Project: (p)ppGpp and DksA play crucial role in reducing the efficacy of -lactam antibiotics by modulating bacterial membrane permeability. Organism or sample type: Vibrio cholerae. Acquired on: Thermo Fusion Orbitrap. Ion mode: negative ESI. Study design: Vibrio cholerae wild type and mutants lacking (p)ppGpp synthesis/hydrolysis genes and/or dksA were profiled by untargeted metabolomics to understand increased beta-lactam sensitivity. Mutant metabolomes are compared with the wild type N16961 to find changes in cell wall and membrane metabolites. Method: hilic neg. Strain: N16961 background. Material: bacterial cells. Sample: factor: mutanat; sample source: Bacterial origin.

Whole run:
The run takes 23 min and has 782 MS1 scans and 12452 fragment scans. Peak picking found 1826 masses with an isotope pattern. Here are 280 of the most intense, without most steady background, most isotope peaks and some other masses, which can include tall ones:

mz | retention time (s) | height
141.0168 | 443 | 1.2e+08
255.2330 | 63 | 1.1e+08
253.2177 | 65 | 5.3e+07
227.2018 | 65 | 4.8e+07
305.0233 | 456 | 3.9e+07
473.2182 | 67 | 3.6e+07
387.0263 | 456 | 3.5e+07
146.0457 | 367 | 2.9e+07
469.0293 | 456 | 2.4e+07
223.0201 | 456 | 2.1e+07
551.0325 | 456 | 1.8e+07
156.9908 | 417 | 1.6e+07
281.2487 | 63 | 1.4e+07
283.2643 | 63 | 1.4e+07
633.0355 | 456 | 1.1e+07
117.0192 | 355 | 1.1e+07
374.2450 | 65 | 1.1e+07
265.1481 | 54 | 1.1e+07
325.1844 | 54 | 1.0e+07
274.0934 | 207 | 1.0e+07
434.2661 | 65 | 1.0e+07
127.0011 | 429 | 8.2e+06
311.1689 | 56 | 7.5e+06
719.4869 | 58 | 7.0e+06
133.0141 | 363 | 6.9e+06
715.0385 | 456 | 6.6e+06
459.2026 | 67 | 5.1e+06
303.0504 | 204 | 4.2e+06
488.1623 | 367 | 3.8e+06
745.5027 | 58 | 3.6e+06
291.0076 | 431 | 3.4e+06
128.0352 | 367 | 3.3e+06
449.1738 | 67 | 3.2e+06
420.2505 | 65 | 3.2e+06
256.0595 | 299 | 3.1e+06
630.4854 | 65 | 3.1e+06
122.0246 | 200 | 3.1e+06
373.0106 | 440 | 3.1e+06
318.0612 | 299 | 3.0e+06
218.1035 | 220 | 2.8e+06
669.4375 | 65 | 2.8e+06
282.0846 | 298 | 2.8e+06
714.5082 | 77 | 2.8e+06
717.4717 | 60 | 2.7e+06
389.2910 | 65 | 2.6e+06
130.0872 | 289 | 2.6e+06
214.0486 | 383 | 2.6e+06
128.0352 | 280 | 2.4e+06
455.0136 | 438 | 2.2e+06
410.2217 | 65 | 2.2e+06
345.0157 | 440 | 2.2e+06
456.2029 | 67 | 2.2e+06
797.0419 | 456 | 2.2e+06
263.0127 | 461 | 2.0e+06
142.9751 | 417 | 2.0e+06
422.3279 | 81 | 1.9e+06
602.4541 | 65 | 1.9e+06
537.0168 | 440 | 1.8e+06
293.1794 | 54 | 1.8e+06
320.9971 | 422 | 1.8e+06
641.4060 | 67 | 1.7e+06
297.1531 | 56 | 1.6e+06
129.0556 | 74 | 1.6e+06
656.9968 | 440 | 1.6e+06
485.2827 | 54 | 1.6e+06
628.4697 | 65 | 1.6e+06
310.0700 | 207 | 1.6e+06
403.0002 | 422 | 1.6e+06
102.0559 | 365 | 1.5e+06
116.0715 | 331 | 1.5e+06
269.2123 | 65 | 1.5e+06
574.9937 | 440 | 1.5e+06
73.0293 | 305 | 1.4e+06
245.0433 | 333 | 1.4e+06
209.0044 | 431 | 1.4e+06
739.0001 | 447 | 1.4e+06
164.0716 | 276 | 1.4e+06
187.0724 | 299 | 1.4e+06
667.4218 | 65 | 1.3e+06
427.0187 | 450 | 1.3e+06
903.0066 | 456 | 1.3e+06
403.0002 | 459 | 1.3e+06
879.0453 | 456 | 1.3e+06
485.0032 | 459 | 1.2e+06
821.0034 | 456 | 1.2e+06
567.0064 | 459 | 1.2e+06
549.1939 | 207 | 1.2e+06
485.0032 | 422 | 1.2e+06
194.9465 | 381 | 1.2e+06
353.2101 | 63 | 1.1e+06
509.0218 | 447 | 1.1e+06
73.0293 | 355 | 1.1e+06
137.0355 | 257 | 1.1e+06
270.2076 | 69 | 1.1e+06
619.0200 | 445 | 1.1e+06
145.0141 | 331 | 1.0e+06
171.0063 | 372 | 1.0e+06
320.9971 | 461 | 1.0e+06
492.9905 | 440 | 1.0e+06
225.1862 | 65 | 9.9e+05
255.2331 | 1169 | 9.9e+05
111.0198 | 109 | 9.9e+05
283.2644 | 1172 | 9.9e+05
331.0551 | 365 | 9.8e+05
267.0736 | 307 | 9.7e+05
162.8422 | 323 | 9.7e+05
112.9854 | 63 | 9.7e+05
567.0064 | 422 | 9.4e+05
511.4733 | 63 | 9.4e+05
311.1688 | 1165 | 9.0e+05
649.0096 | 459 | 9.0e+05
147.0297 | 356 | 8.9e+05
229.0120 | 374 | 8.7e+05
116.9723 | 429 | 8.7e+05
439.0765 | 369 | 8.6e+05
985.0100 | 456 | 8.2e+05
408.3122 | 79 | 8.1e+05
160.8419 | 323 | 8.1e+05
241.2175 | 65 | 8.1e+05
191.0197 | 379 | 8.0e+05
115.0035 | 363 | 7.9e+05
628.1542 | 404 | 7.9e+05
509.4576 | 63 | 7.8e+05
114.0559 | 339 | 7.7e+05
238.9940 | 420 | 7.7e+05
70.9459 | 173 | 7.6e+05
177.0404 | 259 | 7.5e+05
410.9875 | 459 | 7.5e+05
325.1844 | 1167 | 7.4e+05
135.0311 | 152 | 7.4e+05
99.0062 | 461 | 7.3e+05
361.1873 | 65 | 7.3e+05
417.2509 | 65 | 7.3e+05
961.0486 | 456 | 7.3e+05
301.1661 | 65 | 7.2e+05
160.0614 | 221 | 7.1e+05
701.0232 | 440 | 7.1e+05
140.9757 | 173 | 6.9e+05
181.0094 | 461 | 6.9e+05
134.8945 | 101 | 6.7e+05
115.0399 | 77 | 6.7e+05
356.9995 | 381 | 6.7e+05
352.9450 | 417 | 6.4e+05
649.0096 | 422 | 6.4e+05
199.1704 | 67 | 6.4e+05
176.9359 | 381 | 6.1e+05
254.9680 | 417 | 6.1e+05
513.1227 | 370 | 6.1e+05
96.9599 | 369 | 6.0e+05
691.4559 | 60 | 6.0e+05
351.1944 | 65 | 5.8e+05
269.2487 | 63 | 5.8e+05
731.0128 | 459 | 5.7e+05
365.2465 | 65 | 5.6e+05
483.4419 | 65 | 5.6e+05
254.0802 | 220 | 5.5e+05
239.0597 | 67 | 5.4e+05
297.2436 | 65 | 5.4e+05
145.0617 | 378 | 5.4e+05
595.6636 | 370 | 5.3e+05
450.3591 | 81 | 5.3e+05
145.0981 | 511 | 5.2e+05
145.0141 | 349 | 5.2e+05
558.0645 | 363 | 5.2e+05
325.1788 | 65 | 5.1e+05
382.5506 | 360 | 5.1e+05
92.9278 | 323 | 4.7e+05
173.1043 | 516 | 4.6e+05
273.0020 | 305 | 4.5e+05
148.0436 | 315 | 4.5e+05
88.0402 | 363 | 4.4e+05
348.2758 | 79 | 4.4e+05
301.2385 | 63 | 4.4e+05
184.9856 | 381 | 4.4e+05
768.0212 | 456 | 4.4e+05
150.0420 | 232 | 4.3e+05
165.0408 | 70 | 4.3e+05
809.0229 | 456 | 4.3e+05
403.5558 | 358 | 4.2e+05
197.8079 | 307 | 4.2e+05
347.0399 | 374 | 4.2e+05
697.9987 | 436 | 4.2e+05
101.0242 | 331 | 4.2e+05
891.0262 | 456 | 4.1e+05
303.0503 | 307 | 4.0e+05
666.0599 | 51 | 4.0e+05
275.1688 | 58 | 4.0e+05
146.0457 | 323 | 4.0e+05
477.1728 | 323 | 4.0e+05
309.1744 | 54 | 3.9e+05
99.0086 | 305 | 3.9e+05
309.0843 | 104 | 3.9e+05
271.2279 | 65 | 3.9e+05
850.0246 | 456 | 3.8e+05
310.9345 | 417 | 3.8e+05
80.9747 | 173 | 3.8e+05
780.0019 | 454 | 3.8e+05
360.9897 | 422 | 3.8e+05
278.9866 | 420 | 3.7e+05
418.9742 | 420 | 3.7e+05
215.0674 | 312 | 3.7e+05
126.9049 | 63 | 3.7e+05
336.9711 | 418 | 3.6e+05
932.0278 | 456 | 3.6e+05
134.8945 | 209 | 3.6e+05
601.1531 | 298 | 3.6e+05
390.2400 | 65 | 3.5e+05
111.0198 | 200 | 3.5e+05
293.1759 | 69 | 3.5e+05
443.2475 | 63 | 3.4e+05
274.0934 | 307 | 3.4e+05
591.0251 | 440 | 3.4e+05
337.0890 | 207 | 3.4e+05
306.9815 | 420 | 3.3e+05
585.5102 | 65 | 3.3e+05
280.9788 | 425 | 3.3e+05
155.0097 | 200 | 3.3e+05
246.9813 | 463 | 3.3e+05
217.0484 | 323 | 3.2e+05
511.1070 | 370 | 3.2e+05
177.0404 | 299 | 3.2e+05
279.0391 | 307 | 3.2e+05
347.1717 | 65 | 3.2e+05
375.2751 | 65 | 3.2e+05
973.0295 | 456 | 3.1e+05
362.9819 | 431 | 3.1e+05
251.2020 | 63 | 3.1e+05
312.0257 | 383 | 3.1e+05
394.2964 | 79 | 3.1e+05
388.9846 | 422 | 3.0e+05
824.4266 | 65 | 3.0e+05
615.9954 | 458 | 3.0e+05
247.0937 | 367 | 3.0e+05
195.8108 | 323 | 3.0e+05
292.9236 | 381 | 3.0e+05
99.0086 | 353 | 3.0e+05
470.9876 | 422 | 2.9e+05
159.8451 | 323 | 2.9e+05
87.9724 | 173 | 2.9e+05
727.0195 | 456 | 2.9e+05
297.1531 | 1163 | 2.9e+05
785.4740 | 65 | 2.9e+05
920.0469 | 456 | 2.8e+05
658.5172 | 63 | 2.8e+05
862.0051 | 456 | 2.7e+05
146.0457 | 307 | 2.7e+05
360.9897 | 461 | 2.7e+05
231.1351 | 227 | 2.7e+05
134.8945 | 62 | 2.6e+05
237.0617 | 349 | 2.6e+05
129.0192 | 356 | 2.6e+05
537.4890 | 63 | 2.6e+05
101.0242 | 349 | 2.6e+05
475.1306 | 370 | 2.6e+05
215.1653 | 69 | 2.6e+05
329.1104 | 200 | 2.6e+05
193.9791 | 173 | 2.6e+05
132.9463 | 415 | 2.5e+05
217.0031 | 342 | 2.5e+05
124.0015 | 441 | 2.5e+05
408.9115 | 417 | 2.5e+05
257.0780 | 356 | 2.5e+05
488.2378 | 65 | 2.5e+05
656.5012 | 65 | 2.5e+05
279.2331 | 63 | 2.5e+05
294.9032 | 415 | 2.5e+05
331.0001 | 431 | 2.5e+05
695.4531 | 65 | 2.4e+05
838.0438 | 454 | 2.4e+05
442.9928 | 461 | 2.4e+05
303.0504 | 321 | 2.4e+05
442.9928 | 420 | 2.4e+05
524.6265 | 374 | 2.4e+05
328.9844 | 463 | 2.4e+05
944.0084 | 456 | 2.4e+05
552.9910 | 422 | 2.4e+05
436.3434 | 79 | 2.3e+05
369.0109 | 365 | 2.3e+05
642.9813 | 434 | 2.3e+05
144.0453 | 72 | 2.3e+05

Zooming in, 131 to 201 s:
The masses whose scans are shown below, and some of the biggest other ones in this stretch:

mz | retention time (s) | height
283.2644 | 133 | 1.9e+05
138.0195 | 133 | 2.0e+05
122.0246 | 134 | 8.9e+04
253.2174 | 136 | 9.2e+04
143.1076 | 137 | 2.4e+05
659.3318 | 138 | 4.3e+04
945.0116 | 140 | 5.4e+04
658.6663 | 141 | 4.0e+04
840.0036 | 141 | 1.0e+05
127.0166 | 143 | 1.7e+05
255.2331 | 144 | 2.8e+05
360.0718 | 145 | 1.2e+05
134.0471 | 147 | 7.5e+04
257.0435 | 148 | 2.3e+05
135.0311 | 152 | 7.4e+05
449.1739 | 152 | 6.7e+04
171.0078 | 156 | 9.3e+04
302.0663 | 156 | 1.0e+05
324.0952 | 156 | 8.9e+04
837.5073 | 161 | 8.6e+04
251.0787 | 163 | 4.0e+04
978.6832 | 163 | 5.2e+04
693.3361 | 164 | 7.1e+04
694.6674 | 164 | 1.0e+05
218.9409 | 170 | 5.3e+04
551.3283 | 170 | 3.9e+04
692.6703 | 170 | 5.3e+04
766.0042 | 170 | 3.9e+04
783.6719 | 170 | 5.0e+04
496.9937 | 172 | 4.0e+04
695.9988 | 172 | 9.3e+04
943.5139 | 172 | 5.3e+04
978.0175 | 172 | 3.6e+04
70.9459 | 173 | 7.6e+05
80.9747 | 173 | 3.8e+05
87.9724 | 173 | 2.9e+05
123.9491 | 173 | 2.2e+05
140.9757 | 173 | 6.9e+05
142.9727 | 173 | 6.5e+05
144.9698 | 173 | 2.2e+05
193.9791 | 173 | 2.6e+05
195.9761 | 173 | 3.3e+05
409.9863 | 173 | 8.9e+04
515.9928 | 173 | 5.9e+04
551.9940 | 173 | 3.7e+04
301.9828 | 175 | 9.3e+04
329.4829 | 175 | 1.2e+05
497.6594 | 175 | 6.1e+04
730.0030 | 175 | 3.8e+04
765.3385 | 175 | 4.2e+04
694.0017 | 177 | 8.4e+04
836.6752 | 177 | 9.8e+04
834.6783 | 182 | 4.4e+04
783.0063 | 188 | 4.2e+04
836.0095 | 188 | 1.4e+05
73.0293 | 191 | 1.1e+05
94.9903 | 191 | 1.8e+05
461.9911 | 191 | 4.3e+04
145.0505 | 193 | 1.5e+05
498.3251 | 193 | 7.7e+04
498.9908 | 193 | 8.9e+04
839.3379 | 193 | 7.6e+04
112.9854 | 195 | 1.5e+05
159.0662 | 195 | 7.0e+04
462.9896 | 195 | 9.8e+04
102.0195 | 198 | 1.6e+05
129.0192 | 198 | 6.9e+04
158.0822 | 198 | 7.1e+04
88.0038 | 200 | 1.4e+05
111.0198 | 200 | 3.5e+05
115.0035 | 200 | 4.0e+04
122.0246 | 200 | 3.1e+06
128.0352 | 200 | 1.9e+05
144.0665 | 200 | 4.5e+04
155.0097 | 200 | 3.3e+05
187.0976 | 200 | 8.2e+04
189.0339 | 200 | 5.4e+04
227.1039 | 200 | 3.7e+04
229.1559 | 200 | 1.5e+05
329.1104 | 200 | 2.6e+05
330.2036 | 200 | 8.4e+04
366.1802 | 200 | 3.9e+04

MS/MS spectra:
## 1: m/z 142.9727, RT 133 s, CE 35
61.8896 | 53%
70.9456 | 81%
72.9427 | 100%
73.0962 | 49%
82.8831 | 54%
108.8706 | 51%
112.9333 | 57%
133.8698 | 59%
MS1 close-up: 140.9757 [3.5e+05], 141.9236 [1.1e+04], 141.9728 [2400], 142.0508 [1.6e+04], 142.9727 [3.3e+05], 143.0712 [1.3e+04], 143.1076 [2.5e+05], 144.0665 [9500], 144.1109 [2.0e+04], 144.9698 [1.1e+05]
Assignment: Likely inorganic or metal-containing ion.

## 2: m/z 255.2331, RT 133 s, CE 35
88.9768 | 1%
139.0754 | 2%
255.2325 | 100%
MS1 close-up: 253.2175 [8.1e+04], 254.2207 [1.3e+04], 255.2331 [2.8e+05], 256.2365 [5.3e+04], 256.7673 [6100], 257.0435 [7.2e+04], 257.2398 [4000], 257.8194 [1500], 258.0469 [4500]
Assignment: Best ion formula, uncertain: C16H31O2-. This scan alone may not settle the call.

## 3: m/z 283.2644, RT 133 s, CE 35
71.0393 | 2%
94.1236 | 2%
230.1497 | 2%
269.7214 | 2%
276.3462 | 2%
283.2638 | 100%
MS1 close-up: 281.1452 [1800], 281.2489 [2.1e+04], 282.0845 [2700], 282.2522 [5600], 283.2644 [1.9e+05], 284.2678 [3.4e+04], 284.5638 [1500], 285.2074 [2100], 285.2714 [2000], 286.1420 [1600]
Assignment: Best ion formula, uncertain: C18H35O2-.

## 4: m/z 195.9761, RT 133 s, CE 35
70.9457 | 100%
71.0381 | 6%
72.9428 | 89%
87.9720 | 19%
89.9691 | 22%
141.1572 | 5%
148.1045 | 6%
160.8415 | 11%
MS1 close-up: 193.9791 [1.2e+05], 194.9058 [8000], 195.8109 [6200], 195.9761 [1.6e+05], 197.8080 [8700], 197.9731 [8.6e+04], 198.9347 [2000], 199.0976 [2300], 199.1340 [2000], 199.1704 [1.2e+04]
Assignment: Likely inorganic or metal-containing ion.

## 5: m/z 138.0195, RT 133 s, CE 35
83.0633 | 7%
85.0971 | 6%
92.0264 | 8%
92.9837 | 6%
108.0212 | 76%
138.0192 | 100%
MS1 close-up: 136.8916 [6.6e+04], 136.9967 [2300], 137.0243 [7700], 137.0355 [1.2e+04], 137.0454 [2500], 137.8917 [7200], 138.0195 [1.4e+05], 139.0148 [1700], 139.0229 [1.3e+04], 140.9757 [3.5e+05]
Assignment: C6H4NO3-; most likely C6H5NO3 as [M-H]-. No structure assigned.

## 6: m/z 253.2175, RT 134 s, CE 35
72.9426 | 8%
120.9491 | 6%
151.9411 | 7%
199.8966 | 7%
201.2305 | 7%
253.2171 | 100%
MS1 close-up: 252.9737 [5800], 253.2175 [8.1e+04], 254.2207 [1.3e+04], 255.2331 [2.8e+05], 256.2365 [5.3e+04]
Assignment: Best ion formula, uncertain: C16H29O2-.

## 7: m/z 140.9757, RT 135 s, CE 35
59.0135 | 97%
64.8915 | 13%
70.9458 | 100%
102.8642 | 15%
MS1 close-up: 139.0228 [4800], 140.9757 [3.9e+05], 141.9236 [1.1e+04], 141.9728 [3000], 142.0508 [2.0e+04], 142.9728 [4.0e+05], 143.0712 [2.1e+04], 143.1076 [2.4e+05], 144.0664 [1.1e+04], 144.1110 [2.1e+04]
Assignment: Likely inorganic or metal-containing ion.

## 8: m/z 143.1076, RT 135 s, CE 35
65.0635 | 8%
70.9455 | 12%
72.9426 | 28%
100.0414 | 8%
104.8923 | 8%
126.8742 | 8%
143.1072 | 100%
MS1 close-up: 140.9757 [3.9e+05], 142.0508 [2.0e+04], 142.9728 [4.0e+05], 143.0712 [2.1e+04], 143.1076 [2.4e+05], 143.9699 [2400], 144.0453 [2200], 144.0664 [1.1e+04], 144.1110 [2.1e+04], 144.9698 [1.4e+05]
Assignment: Ion formula C8H15O2-; adduct and structure open. This scan alone may not settle the call. The spectrum may be mixed.

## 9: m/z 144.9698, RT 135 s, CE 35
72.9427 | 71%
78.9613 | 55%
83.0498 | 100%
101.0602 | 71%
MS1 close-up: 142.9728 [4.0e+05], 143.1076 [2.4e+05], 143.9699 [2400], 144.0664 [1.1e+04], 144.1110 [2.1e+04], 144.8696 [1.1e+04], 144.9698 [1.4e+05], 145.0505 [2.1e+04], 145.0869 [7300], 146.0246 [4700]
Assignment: Likely inorganic or metal-containing ion. This scan alone may not settle the call.

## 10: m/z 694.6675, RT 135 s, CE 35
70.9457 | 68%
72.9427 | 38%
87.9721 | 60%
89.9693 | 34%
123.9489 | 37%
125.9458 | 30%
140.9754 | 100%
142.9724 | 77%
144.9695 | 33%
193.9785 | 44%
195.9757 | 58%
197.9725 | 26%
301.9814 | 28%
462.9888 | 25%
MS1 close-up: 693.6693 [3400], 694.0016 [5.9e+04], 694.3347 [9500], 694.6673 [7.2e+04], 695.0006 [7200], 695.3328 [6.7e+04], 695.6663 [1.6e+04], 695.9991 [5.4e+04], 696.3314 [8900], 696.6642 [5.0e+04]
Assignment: Likely inorganic or metal-containing ion. The spectrum may be mixed.

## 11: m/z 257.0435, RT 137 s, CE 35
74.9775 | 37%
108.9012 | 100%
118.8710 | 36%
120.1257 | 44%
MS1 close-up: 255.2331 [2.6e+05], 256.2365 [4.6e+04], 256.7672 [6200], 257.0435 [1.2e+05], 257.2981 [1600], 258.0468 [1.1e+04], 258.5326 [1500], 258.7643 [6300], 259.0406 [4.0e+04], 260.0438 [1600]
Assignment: Likely inorganic or metal-containing ion.

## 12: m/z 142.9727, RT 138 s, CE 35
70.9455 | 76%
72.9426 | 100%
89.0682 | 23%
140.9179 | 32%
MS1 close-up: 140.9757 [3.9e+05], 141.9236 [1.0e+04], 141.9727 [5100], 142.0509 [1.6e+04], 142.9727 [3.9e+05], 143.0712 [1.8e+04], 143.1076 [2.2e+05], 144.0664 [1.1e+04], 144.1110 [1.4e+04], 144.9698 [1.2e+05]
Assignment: Likely inorganic or metal-containing ion.

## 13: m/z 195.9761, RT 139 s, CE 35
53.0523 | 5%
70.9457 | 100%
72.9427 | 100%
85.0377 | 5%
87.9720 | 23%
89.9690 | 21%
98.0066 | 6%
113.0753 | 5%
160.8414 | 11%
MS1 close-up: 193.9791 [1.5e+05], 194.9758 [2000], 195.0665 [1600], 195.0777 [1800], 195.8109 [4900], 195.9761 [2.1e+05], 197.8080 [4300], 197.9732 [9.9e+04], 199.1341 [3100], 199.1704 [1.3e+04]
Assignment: Likely inorganic or metal-containing ion.

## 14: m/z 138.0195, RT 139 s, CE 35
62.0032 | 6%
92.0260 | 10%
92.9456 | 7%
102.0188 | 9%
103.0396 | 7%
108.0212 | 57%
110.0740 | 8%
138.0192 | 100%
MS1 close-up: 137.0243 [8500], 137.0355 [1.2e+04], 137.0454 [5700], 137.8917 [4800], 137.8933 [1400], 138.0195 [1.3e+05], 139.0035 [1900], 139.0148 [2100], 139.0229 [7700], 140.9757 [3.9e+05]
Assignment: C6H4NO3-; most likely C6H5NO3 as [M-H]-. No structure assigned.

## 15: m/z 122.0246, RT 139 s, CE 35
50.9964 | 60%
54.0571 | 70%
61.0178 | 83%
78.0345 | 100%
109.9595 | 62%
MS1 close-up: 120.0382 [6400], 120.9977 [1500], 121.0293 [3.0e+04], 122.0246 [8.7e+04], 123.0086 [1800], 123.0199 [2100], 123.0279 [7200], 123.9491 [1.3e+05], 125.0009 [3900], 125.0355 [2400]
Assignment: Ion formula C6H4NO2-; adduct and structure open. This scan alone may not settle the call.

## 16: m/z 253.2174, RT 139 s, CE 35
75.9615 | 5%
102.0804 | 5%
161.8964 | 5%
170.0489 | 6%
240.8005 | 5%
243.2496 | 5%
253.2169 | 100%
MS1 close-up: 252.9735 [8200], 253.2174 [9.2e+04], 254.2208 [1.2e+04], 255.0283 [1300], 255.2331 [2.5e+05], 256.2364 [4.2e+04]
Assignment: Best ion formula, uncertain: C16H29O2-.

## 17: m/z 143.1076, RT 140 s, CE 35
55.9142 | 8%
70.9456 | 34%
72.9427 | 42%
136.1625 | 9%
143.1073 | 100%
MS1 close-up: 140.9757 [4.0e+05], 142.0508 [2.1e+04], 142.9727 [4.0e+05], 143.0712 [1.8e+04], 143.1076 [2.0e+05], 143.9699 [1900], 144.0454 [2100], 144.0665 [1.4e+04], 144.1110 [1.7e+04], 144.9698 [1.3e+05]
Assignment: Ion formula C8H15O2-; adduct and structure open. This scan alone may not settle the call. The spectrum may be mixed.

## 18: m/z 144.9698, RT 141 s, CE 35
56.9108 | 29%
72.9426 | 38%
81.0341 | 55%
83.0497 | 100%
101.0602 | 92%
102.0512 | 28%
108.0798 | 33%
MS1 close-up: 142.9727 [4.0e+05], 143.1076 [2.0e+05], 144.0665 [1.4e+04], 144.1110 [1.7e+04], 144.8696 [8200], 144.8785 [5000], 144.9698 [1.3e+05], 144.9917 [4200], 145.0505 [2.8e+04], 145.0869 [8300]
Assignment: Likely inorganic or metal-containing ion. This scan alone may not settle the call.

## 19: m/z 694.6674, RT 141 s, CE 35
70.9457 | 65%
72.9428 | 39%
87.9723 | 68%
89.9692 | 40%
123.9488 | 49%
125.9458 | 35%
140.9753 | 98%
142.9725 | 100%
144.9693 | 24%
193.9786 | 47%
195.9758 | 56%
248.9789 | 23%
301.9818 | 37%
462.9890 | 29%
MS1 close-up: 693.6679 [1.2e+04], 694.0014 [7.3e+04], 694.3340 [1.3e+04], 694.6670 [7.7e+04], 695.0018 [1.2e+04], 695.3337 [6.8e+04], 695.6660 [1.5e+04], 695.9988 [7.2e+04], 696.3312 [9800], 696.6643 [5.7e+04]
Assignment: Likely inorganic or metal-containing ion. The spectrum may be mixed.

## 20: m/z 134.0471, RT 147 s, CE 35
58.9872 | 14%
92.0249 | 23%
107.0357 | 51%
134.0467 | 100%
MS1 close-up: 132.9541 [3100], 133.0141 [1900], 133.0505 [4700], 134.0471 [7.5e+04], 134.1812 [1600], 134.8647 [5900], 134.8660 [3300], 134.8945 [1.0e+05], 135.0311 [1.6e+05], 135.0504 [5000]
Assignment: Ion formula C5H4N5-; adduct and structure open.

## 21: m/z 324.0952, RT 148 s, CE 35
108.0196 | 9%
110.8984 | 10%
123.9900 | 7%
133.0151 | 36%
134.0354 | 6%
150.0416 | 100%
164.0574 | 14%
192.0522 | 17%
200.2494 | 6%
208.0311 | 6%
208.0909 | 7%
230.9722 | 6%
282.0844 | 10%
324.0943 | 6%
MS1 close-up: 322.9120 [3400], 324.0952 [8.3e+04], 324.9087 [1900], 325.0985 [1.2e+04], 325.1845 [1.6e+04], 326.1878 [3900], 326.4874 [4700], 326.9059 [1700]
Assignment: C12H14N5O6-; most likely C12H15N5O6 as [M-H]-. No structure assigned. Likely class: Purine nucleosides.
Possible structures for C12H15N5O6 [M-H]- (probability): 0.24 CC(=O)NC1=NC(=O)C2N=CN(C3OC(CO)C(O)C3O)C2=N1 | 0.04 CC(=O)OCC1OC(n2cnc3c(=O)[nH]c(N)nc32)C(O)C1O | 0.72 something else

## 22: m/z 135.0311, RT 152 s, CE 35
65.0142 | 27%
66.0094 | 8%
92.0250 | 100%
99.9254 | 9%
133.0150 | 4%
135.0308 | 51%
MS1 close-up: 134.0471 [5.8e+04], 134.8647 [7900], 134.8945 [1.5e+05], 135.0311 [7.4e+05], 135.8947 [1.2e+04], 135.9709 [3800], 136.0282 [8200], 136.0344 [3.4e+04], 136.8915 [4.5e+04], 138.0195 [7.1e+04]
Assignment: Fragments: 92.0250 C4H2N3-, 65.0142 C3HN2-. Ion formula C5H3N4O-; adduct and structure open. Likely class: Imidazopyrimidines.

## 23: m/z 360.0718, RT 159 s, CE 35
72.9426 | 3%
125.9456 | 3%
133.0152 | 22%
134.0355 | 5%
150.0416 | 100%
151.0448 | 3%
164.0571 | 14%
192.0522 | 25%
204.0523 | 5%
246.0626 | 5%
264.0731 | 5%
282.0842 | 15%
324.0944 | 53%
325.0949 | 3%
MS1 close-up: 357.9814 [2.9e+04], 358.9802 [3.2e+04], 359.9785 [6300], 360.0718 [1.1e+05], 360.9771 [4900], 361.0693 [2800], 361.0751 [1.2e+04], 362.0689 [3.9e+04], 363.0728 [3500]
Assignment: C12H15ClN5O6-; most likely C12H15N5O6 as [M+Cl]-. No structure assigned. Likely class: Purine nucleosides.
Possible structures for C12H15N5O6 [M+Cl]- (probability): 0.18 CC(=O)OCC1OC(n2cnc3c(=O)[nH]c(N)nc32)C(O)C1O | 0.06 CC(=O)Nc1nc2c(ncn2C2OC(CO)C(O)C2O)c(=O)[nH]1 | 0.76 something else

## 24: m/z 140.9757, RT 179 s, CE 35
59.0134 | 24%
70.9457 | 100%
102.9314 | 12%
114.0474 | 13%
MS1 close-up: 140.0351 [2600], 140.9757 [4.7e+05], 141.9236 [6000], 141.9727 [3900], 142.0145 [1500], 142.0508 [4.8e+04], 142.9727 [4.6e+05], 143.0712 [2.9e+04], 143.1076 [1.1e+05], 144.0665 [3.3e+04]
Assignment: Likely inorganic or metal-containing ion.

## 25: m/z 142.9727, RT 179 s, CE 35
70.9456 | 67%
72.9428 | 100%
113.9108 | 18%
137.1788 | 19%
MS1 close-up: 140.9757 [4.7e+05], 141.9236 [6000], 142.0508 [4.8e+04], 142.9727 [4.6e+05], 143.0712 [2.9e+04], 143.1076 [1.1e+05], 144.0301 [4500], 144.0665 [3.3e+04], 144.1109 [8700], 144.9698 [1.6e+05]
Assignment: Likely inorganic or metal-containing ion.

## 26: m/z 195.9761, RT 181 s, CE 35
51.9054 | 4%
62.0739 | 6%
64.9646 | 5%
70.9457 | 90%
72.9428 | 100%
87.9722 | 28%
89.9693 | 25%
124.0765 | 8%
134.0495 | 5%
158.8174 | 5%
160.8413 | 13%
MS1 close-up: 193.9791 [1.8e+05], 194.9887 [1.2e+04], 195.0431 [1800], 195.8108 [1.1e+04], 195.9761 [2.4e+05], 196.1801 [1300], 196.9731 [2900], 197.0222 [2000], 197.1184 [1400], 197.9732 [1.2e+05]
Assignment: Likely inorganic or metal-containing ion.

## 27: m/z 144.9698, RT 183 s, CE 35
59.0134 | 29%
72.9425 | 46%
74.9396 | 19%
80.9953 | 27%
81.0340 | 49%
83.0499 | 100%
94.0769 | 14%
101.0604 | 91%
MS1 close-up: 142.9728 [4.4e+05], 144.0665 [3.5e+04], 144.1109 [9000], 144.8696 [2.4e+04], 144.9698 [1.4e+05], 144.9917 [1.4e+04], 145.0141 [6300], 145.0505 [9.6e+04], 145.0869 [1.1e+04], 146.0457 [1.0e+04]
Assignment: Unassigned. The spectrum may be mixed.

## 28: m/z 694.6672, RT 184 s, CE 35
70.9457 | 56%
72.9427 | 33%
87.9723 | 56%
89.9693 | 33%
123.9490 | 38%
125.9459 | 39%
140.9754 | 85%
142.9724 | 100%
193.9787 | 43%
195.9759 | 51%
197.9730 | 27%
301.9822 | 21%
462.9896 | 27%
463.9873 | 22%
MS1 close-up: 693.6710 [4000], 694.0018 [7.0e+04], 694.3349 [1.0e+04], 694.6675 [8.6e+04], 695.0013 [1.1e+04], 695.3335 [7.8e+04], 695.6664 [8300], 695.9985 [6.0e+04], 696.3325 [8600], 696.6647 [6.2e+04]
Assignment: Likely inorganic or metal-containing ion. The spectrum may be mixed.

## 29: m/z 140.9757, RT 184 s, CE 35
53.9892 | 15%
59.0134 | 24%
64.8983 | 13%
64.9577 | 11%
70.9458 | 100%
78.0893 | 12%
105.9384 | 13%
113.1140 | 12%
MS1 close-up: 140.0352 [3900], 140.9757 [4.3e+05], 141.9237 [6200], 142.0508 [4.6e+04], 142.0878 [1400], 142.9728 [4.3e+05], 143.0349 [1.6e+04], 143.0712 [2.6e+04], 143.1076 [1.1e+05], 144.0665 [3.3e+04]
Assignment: Neutral losses: H2O + NH3 to 105.9384.

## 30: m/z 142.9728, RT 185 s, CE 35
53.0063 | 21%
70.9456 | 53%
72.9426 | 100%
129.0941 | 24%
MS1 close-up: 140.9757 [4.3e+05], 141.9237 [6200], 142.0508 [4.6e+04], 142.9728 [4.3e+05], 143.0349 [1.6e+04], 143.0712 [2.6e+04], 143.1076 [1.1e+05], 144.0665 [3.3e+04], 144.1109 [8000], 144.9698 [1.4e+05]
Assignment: Likely inorganic or metal-containing ion.

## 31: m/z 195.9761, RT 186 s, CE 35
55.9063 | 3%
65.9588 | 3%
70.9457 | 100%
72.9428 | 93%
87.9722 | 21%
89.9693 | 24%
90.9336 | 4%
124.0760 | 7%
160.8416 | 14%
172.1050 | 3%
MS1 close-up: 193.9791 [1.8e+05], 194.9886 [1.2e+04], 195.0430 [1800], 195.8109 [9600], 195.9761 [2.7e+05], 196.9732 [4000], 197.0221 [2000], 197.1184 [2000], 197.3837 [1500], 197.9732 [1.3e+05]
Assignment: Likely inorganic or metal-containing ion.

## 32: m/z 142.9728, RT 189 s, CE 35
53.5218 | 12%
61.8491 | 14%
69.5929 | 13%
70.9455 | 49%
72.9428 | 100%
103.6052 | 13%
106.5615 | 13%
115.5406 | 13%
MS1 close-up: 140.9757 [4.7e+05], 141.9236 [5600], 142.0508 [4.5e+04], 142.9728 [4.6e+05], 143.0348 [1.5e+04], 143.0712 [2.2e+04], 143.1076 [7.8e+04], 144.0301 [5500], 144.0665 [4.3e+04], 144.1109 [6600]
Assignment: Likely inorganic or metal-containing ion.

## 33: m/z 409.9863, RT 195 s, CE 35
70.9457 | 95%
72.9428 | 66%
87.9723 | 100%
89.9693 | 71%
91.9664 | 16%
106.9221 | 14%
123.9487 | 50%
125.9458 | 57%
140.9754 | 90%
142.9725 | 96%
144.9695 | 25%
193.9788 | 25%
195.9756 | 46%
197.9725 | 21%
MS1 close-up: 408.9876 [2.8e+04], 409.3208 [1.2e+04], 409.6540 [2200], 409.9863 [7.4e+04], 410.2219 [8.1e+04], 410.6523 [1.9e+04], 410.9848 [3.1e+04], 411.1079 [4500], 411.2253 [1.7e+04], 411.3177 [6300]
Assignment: Likely inorganic or metal-containing ion. The spectrum may be mixed.

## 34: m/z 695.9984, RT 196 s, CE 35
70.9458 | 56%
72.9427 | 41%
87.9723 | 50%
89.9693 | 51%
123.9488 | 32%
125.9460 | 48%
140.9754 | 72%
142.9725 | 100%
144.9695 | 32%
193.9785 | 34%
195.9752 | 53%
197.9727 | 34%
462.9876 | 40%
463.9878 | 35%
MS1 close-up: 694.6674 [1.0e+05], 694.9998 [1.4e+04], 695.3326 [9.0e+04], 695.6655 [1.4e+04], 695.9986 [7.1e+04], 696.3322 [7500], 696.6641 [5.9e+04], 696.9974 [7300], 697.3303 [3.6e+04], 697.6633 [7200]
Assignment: Likely inorganic or metal-containing ion. The spectrum may be mixed.

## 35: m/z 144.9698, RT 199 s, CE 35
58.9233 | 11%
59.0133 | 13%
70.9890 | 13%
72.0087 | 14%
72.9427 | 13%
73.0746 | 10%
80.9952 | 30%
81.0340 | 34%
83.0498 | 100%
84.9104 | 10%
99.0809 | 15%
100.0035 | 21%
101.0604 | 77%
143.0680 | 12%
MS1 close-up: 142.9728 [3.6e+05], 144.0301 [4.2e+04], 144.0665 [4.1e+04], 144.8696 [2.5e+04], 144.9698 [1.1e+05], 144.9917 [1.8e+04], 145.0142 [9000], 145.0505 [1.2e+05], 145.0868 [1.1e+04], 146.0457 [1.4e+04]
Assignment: Not annotated. The spectrum may be mixed.

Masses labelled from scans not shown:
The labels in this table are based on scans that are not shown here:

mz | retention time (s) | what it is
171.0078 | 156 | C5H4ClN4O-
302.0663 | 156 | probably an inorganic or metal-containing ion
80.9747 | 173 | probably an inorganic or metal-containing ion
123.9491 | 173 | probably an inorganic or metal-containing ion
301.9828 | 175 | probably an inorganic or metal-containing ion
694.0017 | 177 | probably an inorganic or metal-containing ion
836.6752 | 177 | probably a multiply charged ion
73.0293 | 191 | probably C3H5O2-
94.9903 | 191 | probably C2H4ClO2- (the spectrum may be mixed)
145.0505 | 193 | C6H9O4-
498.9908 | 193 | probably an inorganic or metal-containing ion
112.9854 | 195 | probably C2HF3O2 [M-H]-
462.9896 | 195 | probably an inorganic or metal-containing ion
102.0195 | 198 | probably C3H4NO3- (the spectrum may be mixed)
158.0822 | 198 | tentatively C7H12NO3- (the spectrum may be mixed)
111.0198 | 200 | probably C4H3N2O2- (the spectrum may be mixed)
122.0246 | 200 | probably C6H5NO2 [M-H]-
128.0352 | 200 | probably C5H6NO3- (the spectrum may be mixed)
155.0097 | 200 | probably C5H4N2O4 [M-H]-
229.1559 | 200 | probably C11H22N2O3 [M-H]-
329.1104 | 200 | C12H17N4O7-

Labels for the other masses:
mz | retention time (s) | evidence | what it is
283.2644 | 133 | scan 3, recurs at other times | tentatively C18H35O2- (perhaps background, or a peak's tail)
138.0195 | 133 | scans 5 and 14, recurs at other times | probably C6H5NO3 [M-H]- (perhaps background, or a peak's tail)
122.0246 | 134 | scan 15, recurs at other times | probably C6H4NO2- (perhaps background, or a peak's tail)
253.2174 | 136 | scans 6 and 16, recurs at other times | tentatively C16H29O2- (perhaps background, or a peak's tail)
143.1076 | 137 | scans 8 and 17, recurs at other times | probably C8H15O2- (the spectrum may be mixed) (perhaps background, or a peak's tail)
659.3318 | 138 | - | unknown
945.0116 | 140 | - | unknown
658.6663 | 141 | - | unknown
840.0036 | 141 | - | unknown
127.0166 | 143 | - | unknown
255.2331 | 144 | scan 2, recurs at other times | tentatively C16H31O2- (perhaps background, or a peak's tail)
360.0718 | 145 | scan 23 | probably C12H15N5O6 [M+Cl]-
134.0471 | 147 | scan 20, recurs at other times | C5H4N5- (perhaps background, or a peak's tail)
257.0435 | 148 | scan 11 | probably an inorganic or metal-containing ion
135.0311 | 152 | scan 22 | C5H3N4O-
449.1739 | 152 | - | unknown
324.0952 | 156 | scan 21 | probably C12H15N5O6 [M-H]-
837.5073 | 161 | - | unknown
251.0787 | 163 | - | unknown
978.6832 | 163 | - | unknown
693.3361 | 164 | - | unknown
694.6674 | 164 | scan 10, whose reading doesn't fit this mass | unknown
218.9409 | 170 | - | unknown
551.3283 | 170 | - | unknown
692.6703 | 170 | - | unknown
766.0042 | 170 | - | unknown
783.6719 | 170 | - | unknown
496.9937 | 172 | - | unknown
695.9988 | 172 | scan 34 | probably an inorganic or metal-containing ion
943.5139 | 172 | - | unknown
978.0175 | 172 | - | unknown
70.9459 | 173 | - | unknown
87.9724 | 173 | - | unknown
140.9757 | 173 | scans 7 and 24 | probably an inorganic or metal-containing ion
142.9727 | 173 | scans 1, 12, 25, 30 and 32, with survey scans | probably an isotope peak of 140.9757
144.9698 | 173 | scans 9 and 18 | probably an inorganic or metal-containing ion
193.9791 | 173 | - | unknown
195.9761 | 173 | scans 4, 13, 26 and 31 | probably an inorganic or metal-containing ion
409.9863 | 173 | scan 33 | probably an inorganic or metal-containing ion
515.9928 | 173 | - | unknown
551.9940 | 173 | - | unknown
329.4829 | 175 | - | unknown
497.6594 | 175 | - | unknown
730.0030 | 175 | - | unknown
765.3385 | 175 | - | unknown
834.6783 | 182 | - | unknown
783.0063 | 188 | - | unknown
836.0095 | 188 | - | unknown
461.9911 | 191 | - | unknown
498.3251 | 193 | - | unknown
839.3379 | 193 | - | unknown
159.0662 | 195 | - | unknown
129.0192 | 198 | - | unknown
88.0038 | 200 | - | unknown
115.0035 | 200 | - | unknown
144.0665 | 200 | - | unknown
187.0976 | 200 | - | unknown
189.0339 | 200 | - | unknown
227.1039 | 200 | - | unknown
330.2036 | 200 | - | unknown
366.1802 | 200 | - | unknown